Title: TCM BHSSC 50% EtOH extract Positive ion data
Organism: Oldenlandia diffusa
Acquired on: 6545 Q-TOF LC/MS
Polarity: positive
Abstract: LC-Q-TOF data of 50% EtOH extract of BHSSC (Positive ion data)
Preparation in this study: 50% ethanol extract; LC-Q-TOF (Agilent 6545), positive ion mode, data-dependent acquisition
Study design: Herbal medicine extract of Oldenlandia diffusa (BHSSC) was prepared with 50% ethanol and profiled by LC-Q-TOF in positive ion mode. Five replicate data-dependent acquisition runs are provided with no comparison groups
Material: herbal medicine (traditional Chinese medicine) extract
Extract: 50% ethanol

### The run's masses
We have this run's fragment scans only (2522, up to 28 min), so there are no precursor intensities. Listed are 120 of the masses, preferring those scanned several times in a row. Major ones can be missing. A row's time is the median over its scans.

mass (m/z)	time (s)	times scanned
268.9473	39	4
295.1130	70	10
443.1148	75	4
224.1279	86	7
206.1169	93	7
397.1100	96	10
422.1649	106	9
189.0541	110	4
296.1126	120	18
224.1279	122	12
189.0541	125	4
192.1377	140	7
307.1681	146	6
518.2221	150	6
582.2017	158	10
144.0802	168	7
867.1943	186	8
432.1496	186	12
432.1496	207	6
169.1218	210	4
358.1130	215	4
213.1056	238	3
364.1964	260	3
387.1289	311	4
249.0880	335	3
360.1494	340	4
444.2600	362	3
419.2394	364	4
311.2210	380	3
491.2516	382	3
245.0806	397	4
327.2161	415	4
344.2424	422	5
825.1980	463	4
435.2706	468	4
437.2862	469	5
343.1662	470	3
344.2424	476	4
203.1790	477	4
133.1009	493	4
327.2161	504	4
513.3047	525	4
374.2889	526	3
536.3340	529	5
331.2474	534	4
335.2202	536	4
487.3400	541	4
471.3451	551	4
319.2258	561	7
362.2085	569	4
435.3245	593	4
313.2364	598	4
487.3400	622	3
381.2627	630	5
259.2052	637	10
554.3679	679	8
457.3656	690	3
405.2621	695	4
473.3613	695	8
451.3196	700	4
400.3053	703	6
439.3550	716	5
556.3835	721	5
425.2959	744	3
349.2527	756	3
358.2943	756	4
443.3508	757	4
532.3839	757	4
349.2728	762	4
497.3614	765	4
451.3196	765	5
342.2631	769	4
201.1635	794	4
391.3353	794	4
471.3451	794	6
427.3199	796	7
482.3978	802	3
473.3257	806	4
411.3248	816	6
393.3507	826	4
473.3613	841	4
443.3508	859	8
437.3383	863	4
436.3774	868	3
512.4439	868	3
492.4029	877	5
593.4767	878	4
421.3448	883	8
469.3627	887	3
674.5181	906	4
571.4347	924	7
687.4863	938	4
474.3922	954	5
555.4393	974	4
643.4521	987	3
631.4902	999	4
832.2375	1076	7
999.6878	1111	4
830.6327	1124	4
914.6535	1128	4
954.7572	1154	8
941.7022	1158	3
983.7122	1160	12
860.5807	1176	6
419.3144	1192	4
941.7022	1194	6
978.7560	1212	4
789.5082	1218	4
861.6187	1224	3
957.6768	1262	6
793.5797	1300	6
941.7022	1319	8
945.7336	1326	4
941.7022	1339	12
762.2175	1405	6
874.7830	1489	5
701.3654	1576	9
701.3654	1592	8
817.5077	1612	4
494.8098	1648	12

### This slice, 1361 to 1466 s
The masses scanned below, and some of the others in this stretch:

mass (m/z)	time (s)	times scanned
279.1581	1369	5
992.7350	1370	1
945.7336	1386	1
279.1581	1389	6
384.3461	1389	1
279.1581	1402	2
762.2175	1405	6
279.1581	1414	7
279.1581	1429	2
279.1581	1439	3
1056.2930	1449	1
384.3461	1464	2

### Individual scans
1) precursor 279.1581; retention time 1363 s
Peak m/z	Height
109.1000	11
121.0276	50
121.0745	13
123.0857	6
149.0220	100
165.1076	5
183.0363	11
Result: Tentatively Dibutyl phthalate, CCCCOC(=O)c1ccccc1C(=O)OCCCC or a related isomer (C16H22O4, [M+H]+).
Assigned peaks:
- 109.1000: C8H13+
- 121.0276: C7H5O2+
- 149.0220: C8H5O3+

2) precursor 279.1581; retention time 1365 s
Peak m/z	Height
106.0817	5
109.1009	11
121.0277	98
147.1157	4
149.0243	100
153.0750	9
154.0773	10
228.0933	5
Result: Ion C16H23O4+, likely [M+H]+ of C16H22O4; structure open. Class: Benzene and substituted derivatives. This scan alone may not settle the call.
Candidates for C16H22O4 [M+H]+, with the chance of each:
- 0.42 Dibutyl phthalate, CCCCOC(=O)c1ccccc1C(=O)OCCCC
- 0.09 Diisobutyl phthalate, CC(C)COC(=O)c1ccccc1C(=O)OCC(C)C
- 0.49 not listed
Assigned peaks:
- 109.1009: C8H13+
- 121.0277: C7H5O2+

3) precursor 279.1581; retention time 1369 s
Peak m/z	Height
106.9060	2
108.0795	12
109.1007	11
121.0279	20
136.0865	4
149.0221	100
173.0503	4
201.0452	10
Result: Ion C16H23O4+, likely [M+H]+ of C16H22O4; structure open. Class: Benzene and substituted derivatives.
Candidates for C16H22O4 [M+H]+, with the chance of each:
- 0.47 Dibutyl phthalate, CCCCOC(=O)c1ccccc1C(=O)OCCCC
- 0.10 Diisobutyl phthalate, CC(C)COC(=O)c1ccccc1C(=O)OCC(C)C
- 0.43 not listed
Assigned peaks:
- 109.1007: C8H13+
- 121.0279: C7H5O2+
- 149.0221: C8H5O3+

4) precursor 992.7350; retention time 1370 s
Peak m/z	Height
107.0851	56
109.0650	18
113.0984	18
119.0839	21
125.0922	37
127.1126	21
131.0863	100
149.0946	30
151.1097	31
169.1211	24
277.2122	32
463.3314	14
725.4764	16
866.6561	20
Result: Small ions: 127.1126 C8H15O+, 107.0851 C8H11+. No confident formula. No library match.

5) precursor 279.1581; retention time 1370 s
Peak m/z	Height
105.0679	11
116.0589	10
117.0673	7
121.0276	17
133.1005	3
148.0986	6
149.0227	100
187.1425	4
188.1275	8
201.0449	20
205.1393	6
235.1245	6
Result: Ion C16H23O4+, likely [M+H]+ of C16H22O4; structure open. Class: Benzene and substituted derivatives.
Candidates for C16H22O4 [M+H]+, with the chance of each:
- 0.30 Dibutyl phthalate, CCCCOC(=O)c1ccccc1C(=O)OCCCC
- 0.04 Diisobutyl phthalate, CC(C)COC(=O)c1ccccc1C(=O)OCC(C)C
- 0.03 Octyl hydrogen phthalate, CCCCCCCCOC(=O)c1ccccc1C(=O)O
- 0.63 not listed
Assigned peaks:
- 121.0276: C7H5O2+
- 149.0227: C8H5O3+

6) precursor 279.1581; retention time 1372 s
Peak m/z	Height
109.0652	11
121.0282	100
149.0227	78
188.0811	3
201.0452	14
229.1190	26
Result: Ion C16H23O4+, likely [M+H]+ of C16H22O4; structure open.
Assigned peaks:
- 109.0652: C7H9O+
- 121.0282: C7H5O2+
- 149.0227: C8H5O3+

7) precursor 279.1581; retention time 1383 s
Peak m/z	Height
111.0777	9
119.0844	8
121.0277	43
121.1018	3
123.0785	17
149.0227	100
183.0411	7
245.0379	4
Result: Likely Dibutyl phthalate, CCCCOC(=O)c1ccccc1C(=O)OCCCC or a close isomer (C16H22O4, [M+H]+). Class: Benzene and substituted derivatives.
Assigned peaks:
- 119.0844: C9H11+
- 121.0277: C7H5O2+
- 149.0227: C8H5O3+

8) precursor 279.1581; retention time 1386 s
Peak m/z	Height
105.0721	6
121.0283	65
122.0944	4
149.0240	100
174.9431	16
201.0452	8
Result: Tentatively Dibutyl phthalate, CCCCOC(=O)c1ccccc1C(=O)OCCCC or a related isomer (C16H22O4, [M+H]+).
Assigned peaks:
- 121.0283: C7H5O2+
- 149.0240: C8H5O3+

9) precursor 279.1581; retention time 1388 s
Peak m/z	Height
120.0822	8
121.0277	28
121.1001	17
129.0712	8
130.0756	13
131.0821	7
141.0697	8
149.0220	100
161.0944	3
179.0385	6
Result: Ion C16H23O4+, likely [M+H]+ of C16H22O4; structure open.
Assigned peaks:
- 121.0277: C7H5O2+
- 141.0697: C11H9+
- 149.0220: C8H5O3+

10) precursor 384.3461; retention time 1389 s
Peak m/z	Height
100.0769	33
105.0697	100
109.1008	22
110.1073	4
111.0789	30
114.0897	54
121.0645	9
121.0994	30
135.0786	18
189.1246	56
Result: Small ions: 109.1008 C8H13+, 105.0697 C8H9+. No confident formula. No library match.

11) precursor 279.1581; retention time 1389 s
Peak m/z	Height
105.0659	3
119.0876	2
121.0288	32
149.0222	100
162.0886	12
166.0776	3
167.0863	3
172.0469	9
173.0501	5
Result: Likely Dibutyl phthalate, CCCCOC(=O)c1ccccc1C(=O)OCCCC or a close isomer (C16H22O4, [M+H]+). Class: Benzene and substituted derivatives.
Assigned peaks:
- 121.0288: C7H5O2+
- 149.0222: C8H5O3+

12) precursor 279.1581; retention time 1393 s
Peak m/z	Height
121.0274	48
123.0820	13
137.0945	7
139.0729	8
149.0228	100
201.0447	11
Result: Tentatively Dibutyl phthalate, CCCCOC(=O)c1ccccc1C(=O)OCCCC or a related isomer (C16H22O4, [M+H]+).
Assigned peaks:
- 121.0274: C7H5O2+
- 137.0945: C9H13O+
- 149.0228: C8H5O3+

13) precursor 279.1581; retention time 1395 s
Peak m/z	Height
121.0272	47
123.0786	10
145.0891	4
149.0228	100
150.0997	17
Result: Ion C16H23O4+, likely [M+H]+ of C16H22O4; structure open.
Candidates for C16H22O4 [M+H]+, with the chance of each:
- 0.32 Dibutyl phthalate, CCCCOC(=O)c1ccccc1C(=O)OCCCC
- 0.07 Diisobutyl phthalate, CC(C)COC(=O)c1ccccc1C(=O)OCC(C)C
- 0.61 not listed
Assigned peaks:
- 121.0272: C7H5O2+
- 123.0786: C8H11O+
- 149.0228: C8H5O3+

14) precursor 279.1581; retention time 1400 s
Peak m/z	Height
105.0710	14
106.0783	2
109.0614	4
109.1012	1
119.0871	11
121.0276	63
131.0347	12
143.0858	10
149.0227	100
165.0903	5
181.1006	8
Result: Likely Diisobutyl phthalate, CC(C)COC(=O)c1ccccc1C(=O)OCC(C)C or a close isomer (C16H22O4, [M+H]+). Class: Benzene and substituted derivatives.
Assigned peaks:
- 121.0276: C7H5O2+
- 131.0347: C5H7O4+
- 143.0858: C11H11+
- 149.0227: C8H5O3+
- 165.0903: C10H13O2+
- 181.1006: C14H13+

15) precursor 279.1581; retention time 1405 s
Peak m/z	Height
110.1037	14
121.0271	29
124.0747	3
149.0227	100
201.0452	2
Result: Ion C16H23O4+, likely [M+H]+ of C16H22O4; structure open. Class: Benzene and substituted derivatives.
Candidates for C16H22O4 [M+H]+, with the chance of each:
- 0.32 Dibutyl phthalate, CCCCOC(=O)c1ccccc1C(=O)OCCCC
- 0.08 Diisobutyl phthalate, CC(C)COC(=O)c1ccccc1C(=O)OCC(C)C
- 0.60 not listed
Assigned peaks:
- 121.0271: C7H5O2+
- 149.0227: C8H5O3+

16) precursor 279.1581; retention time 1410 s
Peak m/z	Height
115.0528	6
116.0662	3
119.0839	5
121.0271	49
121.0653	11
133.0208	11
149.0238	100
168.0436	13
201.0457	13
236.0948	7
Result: Ion C16H23O4+, likely [M+H]+ of C16H22O4; structure open. Class: Benzene and substituted derivatives.
Candidates for C16H22O4 [M+H]+, with the chance of each:
- 0.47 Dibutyl phthalate, CCCCOC(=O)c1ccccc1C(=O)OCCCC
- 0.08 Diisobutyl phthalate, CC(C)COC(=O)c1ccccc1C(=O)OCC(C)C
- 0.03 Butyl isobutyl phthalate, CCCCOC(=O)c1ccccc1C(=O)OCC(C)C
- 0.42 not listed
Assigned peaks:
- 115.0528: C9H7+
- 119.0839: C9H11+
- 121.0271: C7H5O2+
- 121.0653: C8H9O+
- 149.0238: C8H5O3+

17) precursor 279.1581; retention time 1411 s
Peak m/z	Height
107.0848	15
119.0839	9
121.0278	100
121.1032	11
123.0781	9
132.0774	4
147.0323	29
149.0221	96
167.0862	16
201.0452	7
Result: Tentatively Dibutyl phthalate, CCCCOC(=O)c1ccccc1C(=O)OCCCC or a related isomer (C16H22O4, [M+H]+).
Candidates for C16H22O4 [M+H]+, with the chance of each:
- 0.29 Dibutyl phthalate, CCCCOC(=O)c1ccccc1C(=O)OCCCC
- 0.07 Diisobutyl phthalate, CC(C)COC(=O)c1ccccc1C(=O)OCC(C)C
- 0.05 Butyl isobutyl phthalate, CCCCOC(=O)c1ccccc1C(=O)OCC(C)C
- 0.04 2-Methyl butyl propyl phthalate, CCCOC(=O)c1ccccc1C(=O)OCC(C)CC
- 0.03 Octyl hydrogen phthalate, CCCCCCCCOC(=O)c1ccccc1C(=O)O
- 0.52 not listed
Assigned peaks:
- 107.0848: C8H11+
- 119.0839: C9H11+
- 121.0278: C7H5O2+
- 149.0221: C8H5O3+
- 167.0862: C13H11+

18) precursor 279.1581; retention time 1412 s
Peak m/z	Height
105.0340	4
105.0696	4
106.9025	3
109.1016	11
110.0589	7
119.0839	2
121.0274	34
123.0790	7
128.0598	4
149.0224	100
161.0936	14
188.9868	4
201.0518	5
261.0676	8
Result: Ion C16H23O4+, likely [M+H]+ of C16H22O4; structure open.
Assigned peaks:
- 109.1016: C8H13+
- 121.0274: C7H5O2+
- 123.0790: C8H11O+
- 149.0224: C8H5O3+

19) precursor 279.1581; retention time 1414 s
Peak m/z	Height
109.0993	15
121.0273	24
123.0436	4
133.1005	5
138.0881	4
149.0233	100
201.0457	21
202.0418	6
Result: Likely Dibutyl phthalate, CCCCOC(=O)c1ccccc1C(=O)OCCCC or a close isomer (C16H22O4, [M+H]+).
Assigned peaks:
- 109.0993: C8H13+
- 121.0273: C7H5O2+
- 123.0436: C7H7O2+
- 149.0233: C8H5O3+

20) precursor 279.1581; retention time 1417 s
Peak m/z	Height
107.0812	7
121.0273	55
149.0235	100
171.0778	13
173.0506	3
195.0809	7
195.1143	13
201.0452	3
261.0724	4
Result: Tentatively Dibutyl phthalate, CCCCOC(=O)c1ccccc1C(=O)OCCCC or a related isomer (C16H22O4, [M+H]+). Class: Benzene and substituted derivatives.
Assigned peaks:
- 121.0273: C7H5O2+
- 149.0235: C8H5O3+
- 195.0809: C14H11O+

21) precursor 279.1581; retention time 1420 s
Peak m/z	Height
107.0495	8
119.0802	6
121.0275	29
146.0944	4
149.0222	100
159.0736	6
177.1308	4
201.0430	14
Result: Ion C16H23O4+, likely [M+H]+ of C16H22O4; structure open.
Candidates for C16H22O4 [M+H]+, with the chance of each:
- 0.48 Dibutyl phthalate, CCCCOC(=O)c1ccccc1C(=O)OCCCC
- 0.08 Diisobutyl phthalate, CC(C)COC(=O)c1ccccc1C(=O)OCC(C)C
- 0.44 not listed
Assigned peaks:
- 107.0495: C7H7O+
- 121.0275: C7H5O2+
- 149.0222: C8H5O3+

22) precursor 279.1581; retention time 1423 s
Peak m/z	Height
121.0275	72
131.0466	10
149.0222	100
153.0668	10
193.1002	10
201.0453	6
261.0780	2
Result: Tentatively Dibutyl phthalate, CCCCOC(=O)c1ccccc1C(=O)OCCCC or a related isomer (C16H22O4, [M+H]+).
Assigned peaks:
- 121.0275: C7H5O2+
- 149.0222: C8H5O3+
- 193.1002: C15H13+

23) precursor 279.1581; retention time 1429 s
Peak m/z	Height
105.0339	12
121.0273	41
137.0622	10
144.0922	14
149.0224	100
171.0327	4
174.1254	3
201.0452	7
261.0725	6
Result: Likely Dibutyl phthalate, CCCCOC(=O)c1ccccc1C(=O)OCCCC or a close isomer (C16H22O4, [M+H]+).
Assigned peaks:
- 105.0339: C7H5O+
- 121.0273: C7H5O2+
- 149.0224: C8H5O3+

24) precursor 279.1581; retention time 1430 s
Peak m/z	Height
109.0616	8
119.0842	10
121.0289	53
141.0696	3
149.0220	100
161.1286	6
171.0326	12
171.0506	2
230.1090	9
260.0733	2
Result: Tentatively Dibutyl phthalate, CCCCOC(=O)c1ccccc1C(=O)OCCCC or a related isomer (C16H22O4, [M+H]+).
Assigned peaks:
- 119.0842: C9H11+
- 121.0289: C7H5O2+
- 149.0220: C8H5O3+

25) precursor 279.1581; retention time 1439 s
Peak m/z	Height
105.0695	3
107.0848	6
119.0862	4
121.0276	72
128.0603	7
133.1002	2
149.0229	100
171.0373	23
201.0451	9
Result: Likely Dibutyl phthalate, CCCCOC(=O)c1ccccc1C(=O)OCCCC or a close isomer (C16H22O4, [M+H]+).
Assigned peaks:
- 107.0848: C8H11+
- 121.0276: C7H5O2+
- 149.0229: C8H5O3+

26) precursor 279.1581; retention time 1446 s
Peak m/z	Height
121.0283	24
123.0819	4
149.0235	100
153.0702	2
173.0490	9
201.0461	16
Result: Ion C16H23O4+, likely [M+H]+ of C16H22O4; structure open.
Assigned peaks:
- 121.0283: C7H5O2+
- 149.0235: C8H5O3+

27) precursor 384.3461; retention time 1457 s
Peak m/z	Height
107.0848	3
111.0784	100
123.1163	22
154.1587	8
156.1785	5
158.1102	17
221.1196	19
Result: Small ions: 154.1587 C10H20N+, 123.1163 C9H15+. No confident formula. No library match.

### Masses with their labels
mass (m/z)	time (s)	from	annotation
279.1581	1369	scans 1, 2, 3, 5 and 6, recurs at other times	tentatively Dibutyl phthalate or an isomer, C16H22O4 [M+H]+, usually a lab contaminant (perhaps background, or a peak's tail)
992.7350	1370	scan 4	no label
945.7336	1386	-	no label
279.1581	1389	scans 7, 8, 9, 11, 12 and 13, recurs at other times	likely Dibutyl phthalate or an isomer, C16H22O4 [M+H]+, usually a lab contaminant (perhaps background, or a peak's tail)
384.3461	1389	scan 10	no label
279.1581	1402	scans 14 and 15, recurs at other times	likely Diisobutyl phthalate or an isomer, C16H22O4 [M+H]+, usually a lab contaminant (perhaps background, or a peak's tail)
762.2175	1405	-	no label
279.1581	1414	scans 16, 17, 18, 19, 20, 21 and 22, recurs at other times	likely Dibutyl phthalate or an isomer, C16H22O4 [M+H]+, usually a lab contaminant (perhaps background, or a peak's tail)
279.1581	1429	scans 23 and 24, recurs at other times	likely Dibutyl phthalate or an isomer, C16H22O4 [M+H]+, usually a lab contaminant (perhaps background, or a peak's tail)
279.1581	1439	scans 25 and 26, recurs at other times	likely Dibutyl phthalate or an isomer, C16H22O4 [M+H]+, usually a lab contaminant (perhaps background, or a peak's tail)
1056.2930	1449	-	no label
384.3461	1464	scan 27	no label